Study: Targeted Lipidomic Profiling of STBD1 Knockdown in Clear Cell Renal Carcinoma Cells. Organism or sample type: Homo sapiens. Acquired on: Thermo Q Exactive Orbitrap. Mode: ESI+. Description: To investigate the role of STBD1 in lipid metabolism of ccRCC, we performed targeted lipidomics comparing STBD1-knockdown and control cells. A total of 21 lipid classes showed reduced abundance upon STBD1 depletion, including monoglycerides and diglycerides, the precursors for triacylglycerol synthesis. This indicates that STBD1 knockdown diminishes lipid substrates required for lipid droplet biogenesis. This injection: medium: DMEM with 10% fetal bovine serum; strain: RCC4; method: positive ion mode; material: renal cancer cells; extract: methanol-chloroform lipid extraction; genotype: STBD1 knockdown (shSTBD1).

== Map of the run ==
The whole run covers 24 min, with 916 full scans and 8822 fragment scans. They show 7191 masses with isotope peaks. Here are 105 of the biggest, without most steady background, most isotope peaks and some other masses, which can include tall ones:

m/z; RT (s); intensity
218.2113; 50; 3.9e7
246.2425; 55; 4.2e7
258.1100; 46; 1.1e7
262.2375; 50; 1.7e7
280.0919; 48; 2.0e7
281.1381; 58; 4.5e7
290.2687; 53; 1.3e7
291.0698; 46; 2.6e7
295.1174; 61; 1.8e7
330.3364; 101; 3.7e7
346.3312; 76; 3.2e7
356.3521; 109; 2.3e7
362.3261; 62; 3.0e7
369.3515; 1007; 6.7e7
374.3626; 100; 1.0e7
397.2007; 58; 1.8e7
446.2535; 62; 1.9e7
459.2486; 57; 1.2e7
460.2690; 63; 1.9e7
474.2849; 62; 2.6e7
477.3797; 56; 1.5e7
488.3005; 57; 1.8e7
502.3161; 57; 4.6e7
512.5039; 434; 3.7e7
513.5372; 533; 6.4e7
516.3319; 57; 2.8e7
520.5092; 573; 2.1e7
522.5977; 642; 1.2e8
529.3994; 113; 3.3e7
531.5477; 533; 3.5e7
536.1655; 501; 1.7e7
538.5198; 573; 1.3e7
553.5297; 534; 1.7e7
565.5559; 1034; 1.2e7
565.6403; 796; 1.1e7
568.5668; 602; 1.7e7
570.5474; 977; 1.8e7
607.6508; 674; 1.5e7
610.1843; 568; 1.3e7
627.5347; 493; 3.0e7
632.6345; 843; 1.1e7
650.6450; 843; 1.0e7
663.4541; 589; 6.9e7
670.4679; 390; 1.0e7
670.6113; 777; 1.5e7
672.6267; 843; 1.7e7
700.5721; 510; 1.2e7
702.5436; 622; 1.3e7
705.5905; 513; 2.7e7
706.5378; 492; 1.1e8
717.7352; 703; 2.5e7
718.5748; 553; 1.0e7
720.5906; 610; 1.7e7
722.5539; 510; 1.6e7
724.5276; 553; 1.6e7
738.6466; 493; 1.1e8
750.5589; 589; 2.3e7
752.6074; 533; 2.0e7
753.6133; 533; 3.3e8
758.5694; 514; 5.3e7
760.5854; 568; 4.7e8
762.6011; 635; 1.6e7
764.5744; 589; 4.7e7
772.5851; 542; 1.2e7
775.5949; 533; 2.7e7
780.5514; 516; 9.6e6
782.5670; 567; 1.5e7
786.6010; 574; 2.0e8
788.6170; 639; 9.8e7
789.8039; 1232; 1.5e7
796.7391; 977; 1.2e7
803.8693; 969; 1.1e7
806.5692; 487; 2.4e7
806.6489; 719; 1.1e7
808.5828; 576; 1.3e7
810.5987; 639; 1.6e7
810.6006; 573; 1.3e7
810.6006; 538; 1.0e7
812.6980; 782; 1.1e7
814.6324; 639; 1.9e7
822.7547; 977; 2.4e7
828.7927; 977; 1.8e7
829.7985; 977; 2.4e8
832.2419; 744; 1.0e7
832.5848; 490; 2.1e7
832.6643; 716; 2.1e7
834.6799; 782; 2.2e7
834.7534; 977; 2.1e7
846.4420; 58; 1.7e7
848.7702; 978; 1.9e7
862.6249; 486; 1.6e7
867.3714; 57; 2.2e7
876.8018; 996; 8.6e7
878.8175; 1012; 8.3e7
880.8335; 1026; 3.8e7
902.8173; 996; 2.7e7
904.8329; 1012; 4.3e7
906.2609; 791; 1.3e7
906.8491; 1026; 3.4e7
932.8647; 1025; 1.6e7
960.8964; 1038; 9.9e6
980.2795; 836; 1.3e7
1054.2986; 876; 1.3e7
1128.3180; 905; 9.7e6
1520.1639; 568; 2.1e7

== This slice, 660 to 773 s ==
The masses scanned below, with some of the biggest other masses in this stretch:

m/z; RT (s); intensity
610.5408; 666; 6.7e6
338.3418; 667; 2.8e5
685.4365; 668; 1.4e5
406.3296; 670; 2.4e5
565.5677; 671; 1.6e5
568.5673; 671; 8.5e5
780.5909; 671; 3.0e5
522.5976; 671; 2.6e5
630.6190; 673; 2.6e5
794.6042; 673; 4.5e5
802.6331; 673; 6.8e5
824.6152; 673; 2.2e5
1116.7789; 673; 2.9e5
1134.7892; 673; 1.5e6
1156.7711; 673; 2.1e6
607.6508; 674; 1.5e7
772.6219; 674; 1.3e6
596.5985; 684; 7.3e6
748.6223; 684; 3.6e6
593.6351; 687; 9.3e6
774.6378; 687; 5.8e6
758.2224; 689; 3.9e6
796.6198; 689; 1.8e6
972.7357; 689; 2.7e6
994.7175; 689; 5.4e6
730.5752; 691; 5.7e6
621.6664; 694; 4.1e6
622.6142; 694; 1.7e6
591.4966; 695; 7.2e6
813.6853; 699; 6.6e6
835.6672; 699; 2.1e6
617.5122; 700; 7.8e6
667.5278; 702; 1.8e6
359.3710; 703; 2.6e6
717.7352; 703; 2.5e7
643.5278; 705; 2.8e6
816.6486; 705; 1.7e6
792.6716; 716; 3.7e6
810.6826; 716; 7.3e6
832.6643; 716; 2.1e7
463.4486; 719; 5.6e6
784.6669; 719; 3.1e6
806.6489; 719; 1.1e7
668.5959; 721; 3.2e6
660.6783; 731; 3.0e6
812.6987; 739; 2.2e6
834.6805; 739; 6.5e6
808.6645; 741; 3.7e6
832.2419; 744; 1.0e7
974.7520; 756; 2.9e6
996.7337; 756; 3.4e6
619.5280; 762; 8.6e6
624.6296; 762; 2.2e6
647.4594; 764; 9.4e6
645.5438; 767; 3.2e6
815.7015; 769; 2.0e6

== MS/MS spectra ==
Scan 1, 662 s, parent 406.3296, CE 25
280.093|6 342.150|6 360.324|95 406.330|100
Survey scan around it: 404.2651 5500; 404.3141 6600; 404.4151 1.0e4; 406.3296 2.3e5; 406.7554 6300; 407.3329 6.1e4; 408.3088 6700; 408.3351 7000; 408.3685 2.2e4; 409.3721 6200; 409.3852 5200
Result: Best ion formula, uncertain: C23H45NNaO3+. This scan alone may not settle the call.

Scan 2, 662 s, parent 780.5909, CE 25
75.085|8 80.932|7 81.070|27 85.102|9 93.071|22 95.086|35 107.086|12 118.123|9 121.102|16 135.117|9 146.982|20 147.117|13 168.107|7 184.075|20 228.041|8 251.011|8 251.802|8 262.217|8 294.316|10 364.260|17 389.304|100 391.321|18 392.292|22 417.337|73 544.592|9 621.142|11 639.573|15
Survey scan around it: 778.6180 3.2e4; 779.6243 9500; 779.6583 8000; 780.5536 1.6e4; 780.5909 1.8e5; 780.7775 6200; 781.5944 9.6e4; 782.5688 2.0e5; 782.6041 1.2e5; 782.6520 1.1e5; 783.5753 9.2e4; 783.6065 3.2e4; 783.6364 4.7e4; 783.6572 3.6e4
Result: The ion is C45H83NO7P+. Estimated probability 0.99. Likely class: Glycerophospholipids.
Fragment ions:
- 81.070 C6H9+
- 85.102 C6H13+
- 93.071 C7H9+
- 95.086 C7H11+
- 107.086 C8H11+
- 118.123 C6H16NO+
- 121.102 C9H13+
- 135.117 C10H15+
- 147.117 C11H15+
- 184.075 C5H15NO4P+
- 251.011 C11H8O5P+
- 262.217 C17H28NO+
- 417.337 C27H45O3+
- 639.573 C43H75O3+

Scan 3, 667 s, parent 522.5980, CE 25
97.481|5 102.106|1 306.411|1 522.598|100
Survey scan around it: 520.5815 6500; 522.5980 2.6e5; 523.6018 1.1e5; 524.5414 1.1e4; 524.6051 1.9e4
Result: Best ion formula, uncertain: C36H76N+. This scan alone may not settle the call.

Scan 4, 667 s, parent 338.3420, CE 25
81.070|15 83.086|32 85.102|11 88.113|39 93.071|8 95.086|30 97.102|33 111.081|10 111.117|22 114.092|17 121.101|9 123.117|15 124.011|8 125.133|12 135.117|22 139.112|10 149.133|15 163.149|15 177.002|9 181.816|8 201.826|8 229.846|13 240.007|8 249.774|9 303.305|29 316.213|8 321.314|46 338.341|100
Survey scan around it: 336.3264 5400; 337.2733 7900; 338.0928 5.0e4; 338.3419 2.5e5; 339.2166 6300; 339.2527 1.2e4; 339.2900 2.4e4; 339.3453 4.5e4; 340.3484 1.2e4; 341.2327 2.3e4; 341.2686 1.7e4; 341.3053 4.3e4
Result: Mass differences fit H2O + NH3 to 303.305. Small ions: 139.112 C9H15O+, 135.117 C10H15+, 125.133 C9H17+, 123.117 C9H15+, 121.101 C9H13+, 114.092 C6H12NO+, 111.117 C8H15+, 97.102 C7H13+, 95.086 C7H11+, 88.113 C5H14N+, 85.102 C6H13+, 83.086 C6H11+, 81.070 C6H9+. No formula scored well. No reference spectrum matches.

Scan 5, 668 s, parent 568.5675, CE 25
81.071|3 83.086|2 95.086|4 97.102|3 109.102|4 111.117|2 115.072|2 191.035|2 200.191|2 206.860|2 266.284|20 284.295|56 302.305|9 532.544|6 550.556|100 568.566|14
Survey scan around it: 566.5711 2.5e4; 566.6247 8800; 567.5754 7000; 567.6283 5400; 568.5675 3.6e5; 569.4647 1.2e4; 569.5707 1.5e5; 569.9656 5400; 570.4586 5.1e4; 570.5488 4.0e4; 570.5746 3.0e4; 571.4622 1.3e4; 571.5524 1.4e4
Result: The ion is C36H74NO3+.

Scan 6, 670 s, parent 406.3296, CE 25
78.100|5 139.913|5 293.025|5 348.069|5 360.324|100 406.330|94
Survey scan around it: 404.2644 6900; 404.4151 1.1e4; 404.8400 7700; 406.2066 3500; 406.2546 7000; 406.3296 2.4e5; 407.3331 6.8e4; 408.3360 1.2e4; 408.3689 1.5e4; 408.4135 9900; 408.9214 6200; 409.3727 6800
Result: Best ion formula, uncertain: C23H45NNaO3+. This scan alone may not settle the call.

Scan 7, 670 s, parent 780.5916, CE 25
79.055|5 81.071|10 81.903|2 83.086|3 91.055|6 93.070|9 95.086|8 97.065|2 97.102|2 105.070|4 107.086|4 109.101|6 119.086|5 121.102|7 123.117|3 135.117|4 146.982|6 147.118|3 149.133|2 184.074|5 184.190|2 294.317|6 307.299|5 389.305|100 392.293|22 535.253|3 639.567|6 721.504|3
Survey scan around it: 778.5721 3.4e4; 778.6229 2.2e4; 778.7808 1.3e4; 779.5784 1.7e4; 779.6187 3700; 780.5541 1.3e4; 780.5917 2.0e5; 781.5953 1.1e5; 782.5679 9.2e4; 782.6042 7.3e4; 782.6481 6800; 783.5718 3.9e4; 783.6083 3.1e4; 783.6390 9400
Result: The ion is C45H83NO7P+.

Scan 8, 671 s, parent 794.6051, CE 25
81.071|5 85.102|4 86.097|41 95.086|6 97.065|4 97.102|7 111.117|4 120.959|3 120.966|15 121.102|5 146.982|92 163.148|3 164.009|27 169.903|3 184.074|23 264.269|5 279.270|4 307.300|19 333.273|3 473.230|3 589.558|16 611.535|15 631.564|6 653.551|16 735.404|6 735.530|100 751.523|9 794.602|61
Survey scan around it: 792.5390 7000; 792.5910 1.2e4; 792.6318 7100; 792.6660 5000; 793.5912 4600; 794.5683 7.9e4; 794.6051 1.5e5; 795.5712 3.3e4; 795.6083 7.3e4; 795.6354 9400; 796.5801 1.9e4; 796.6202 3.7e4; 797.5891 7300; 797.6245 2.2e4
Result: Small ions: 97.102 C7H13+, 95.086 C7H11+, 86.097 C5H12N+, 81.071 C6H9+. No formula scored well. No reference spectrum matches.

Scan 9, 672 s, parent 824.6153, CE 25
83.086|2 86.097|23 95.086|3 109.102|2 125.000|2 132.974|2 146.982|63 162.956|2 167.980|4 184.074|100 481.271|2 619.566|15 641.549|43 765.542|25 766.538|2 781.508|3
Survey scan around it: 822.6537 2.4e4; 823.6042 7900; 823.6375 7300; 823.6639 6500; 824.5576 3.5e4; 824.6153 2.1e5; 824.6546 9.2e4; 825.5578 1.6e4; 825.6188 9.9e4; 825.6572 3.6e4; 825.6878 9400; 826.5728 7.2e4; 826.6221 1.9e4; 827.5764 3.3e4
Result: Best ion formula, uncertain: C45H88NNaO8P+. Estimated probability 0.83. Likely class: Glycerophospholipids.
Fragment ions:
- 86.097 C5H12N+
- 146.982 C2H5NaO4P+
- 619.566 C38H76NaO4+
- 641.549 C40H74NaO4+
- 765.542 C42H79NaO8P+ (loss of C3H9N)

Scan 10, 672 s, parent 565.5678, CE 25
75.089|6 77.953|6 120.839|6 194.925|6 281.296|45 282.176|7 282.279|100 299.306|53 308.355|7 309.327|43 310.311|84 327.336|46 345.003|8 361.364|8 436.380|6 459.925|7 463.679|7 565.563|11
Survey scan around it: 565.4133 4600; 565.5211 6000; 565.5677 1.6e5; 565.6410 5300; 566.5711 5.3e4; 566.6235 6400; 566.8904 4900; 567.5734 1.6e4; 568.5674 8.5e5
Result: The ion is C36H73N2O2+.

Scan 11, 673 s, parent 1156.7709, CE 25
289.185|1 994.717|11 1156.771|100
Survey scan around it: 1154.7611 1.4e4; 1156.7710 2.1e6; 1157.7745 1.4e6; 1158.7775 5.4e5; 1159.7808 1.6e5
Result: Likely formula C60H111NO18 ([M+Na]+, ion C60H111NNaO18+). Estimated probability 0.72. Likely class: Sphingolipids.
Chance of each structure for C60H111NO18 [M+Na]+:
- CCCCCCCCC=CCCCCCCCCCCCCCC(=O)NC(COC1OC(CO)C(OC2OC(CO)C(OC3OC(CO)C(O)C(O)C3O)C(O)C2O)C(O)C1O)C(O)C=CCCCCCCCCCCCCC: 0.07
- iGb3Cer d18:1/24:1, CCCCCCCCC=CCCCCCCCCCCCCCC(=O)NC(COC1OC(CO)C(OC2OC(CO)C(O)C(OC3OC(CO)C(O)C(O)C3O)C2O)C(O)C1O)C(O)C=CCCCCCCCCCCCCC: 0.06
- not listed: 0.87

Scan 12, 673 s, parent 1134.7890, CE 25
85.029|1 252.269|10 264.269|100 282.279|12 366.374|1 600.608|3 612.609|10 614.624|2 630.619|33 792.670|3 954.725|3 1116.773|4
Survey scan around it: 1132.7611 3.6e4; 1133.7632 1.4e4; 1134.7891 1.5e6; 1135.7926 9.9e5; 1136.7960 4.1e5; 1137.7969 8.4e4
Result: Appears at about the same time as scan 11, and the two masses fit one molecule, C60H111NO18, as [M+Na]+ there and [M+H]+ here. So this ion is probably C60H112NO18+.

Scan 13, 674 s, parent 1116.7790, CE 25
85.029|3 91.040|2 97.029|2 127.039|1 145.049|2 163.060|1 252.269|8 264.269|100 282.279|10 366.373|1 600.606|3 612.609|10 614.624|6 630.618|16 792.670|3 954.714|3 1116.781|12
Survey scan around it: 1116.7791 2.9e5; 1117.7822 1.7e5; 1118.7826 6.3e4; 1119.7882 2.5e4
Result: Best ion formula, uncertain: C60H110NO17+. This ion alone may not settle the call.

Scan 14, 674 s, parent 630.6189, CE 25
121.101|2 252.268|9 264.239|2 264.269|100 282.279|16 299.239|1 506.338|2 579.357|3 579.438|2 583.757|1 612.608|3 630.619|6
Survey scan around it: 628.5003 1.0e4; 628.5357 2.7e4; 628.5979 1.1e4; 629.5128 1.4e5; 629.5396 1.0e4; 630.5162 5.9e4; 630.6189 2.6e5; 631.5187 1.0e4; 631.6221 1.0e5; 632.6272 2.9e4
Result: The ion is C42H80NO2+.

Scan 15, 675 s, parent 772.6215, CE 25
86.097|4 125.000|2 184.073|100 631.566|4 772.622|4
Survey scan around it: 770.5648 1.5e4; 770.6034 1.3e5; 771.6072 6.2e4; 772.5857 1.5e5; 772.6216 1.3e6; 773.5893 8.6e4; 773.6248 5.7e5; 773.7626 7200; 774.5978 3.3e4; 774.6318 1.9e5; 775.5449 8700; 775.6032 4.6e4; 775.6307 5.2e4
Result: [M+H]+ of PC O-36:2, C44H86NO7P. Estimated probability 0.96.
Fragment ions:
- 86.097 C5H12N+
- 184.073 C5H15NO4P+
- 772.622 C44H87NO7P+ (precursor)

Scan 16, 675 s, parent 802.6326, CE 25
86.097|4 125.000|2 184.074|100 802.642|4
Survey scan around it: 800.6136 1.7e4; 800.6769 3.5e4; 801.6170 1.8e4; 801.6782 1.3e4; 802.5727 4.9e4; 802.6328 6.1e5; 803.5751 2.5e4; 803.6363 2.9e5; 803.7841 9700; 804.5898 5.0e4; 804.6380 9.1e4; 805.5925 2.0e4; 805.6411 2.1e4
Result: [M+H]+ of PC 37:1, C45H88NO8P. Estimated probability 1.00.
Fragment ions:
- 86.097 C5H12N+
- 184.074 C5H15NO4P+
- 802.642 C45H89NO8P+ (precursor)

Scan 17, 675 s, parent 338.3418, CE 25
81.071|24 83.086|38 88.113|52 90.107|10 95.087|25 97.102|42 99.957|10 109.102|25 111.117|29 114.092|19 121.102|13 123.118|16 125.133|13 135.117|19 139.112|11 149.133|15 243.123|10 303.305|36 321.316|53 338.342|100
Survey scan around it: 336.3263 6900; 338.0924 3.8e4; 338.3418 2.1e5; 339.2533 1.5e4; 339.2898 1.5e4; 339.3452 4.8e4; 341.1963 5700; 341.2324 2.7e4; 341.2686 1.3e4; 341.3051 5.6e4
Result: Likely formula C22H43NO ([M+H]+, ion C22H44NO+). Estimated probability 0.90. Likely class: Fatty Acyls.
Fragment ions:
- 81.071 C6H9+
- 83.086 C6H11+
- 88.113 C5H14N+
- 95.087 C7H11+
- 97.102 C7H13+
- 109.102 C8H13+
- 111.117 C8H15+
- 114.092 C6H12NO+
- 121.102 C9H13+
- 123.118 C9H15+
- 125.133 C9H17+
- 135.117 C10H15+
- 139.112 C9H15O+
- 149.133 C11H17+
- 321.316 C22H41O+ (loss of NH3)
- 338.342 C22H44NO+ (precursor)

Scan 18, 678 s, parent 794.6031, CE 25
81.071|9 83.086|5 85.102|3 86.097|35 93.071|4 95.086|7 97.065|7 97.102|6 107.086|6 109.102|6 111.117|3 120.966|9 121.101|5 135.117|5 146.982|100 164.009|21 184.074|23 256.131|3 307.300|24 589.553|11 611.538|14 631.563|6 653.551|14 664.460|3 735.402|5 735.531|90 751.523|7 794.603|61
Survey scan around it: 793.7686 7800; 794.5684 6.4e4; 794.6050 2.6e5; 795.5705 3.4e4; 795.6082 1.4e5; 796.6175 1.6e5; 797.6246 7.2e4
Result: Comes out with scan 15, and the two masses fit one molecule, C44H86NO7P, as [M+H]+ there and [M+Na]+ here. Tentatively the lipid PC O-36:2 (C44H86NO7P, [M+Na]+). Estimated probability 0.63.
Fragment ions:
- 81.071 C6H9+
- 83.086 C6H11+
- 86.097 C5H12N+
- 95.086 C7H11+
- 97.065 C6H9O+
- 97.102 C7H13+
- 107.086 C8H11+
- 109.102 C8H13+
- 121.101 C9H13+
- 135.117 C10H15+
- 146.982 C2H5NaO4P+
- 164.009 C2H8NNaO4P+
- 307.300 C19H40NaO+
- 611.538 C39H72NaO3+
- 794.603 C44H86NNaO7P+ (precursor)

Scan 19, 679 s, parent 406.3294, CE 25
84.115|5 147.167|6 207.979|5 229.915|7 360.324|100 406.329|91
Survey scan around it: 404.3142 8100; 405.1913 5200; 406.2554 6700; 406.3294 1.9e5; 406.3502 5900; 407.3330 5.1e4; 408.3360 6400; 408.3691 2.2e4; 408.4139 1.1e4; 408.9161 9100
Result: Best ion formula, uncertain: C23H45NNaO3+.

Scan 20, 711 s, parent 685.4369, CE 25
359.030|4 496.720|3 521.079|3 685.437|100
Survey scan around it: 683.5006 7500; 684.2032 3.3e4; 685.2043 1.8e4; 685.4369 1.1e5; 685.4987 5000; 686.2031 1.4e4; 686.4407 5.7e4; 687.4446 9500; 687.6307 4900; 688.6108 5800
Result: The ion is C42H63NaO4P+. This ion alone may not settle the call.

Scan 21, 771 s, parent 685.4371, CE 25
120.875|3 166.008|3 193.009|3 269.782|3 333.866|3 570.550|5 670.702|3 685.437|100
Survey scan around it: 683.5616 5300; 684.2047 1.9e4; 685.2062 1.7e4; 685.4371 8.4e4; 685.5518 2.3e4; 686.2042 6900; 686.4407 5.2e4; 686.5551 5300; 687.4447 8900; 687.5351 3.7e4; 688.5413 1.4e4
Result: The ion is C42H63NaO4P+. This ion alone may not settle the call.

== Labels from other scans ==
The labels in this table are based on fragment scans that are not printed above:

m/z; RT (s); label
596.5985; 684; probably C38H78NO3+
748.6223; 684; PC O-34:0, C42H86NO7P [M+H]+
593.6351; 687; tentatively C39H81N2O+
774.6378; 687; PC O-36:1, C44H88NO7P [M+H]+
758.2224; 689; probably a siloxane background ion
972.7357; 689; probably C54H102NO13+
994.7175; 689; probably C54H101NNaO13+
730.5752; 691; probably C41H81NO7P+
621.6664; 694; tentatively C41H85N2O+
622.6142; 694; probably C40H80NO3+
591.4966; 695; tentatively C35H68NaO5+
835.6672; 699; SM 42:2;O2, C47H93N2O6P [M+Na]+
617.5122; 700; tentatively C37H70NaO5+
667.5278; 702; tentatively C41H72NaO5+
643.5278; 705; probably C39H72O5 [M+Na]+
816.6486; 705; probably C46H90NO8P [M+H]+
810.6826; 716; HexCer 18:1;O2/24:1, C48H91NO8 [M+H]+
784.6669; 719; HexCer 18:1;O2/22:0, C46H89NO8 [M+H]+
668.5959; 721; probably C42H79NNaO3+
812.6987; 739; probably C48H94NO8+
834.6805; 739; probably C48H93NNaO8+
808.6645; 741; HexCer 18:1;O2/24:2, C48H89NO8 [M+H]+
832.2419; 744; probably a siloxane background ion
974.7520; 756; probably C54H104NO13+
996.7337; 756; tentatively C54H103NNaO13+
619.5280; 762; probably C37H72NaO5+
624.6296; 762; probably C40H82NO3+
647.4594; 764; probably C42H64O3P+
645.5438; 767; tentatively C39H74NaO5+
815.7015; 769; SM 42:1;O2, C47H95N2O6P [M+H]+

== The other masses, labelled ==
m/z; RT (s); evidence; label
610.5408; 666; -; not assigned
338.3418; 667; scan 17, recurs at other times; probably C22H43NO [M+H]+ (perhaps background, or a peak's tail)
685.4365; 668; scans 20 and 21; probably C42H63NaO4P+
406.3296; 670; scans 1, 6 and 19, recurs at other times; tentatively C23H45NNaO3+ (perhaps background, or a peak's tail)
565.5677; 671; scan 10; probably C36H73N2O2+
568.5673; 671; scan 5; probably C36H74NO3+
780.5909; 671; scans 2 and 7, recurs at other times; C45H83NO7P+ (perhaps background, or a peak's tail)
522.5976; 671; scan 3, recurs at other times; tentatively C36H76N+ (perhaps background, or a peak's tail)
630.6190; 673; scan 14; probably C42H80NO2+
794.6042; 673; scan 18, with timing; probably [M+Na]+ of the molecule that gives 772.6219 (PC O-36:2)
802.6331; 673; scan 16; PC 37:1, C45H88NO8P [M+H]+
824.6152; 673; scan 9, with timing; probably [M+Na]+ of the molecule that gives 802.6331 (PC 37:1)
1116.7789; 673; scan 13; tentatively C60H110NO17+
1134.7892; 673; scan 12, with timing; probably [M+H]+ of the molecule that gives 1156.7711 (C60H111NO18)
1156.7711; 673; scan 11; probably C60H111NO18 [M+Na]+
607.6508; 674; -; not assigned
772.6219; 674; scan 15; PC O-36:2, C44H86NO7P [M+H]+
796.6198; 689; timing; probably [M+Na]+ of the molecule that gives 774.6378 (PC O-36:1)
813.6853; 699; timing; probably [M+H]+ of the molecule that gives 835.6672 (SM 42:2;O2)
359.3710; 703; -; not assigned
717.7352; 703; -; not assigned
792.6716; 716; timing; probably [M+H-H2O]+ of the molecule that gives 810.6826 (HexCer 18:1;O2/24:1)
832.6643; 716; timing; probably [M+Na]+ of the molecule that gives 810.6826 (HexCer 18:1;O2/24:1)
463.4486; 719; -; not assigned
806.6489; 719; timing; probably [M+Na]+ of the molecule that gives 784.6669 (HexCer 18:1;O2/22:0)
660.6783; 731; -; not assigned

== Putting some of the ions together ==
- At 673 s, 2 masses probably come from one molecule, PC 37:1 (C45H88NO8P): 802.6331 [M+H]+ and 824.6152 [M+Na]+.
- At 673 s, 2 masses probably come from one molecule, C60H111NO18: 1156.7711 [M+Na]+ and 1134.7892 [M+H]+.
- At 674 s, 2 masses probably come from one molecule, PC O-36:2 (C44H86NO7P): 772.6219 [M+H]+ and 794.6042 [M+Na]+.
- At 687 s, 2 masses probably come from one molecule, PC O-36:1 (C44H88NO7P): 774.6378 [M+H]+ and 796.6198 [M+Na]+.
- At 699 s, 2 masses probably come from one molecule, SM 42:2;O2 (C47H93N2O6P): 835.6672 [M+Na]+ and 813.6853 [M+H]+.
- At 716 s, 3 masses probably come from one molecule, HexCer 18:1;O2/24:1 (C48H91NO8): 810.6826 [M+H]+, 832.6643 [M+Na]+ and 792.6716 [M+H-H2O]+.
- At 719 s, 2 masses probably come from one molecule, HexCer 18:1;O2/22:0 (C46H89NO8): 784.6669 [M+H]+ and 806.6489 [M+Na]+.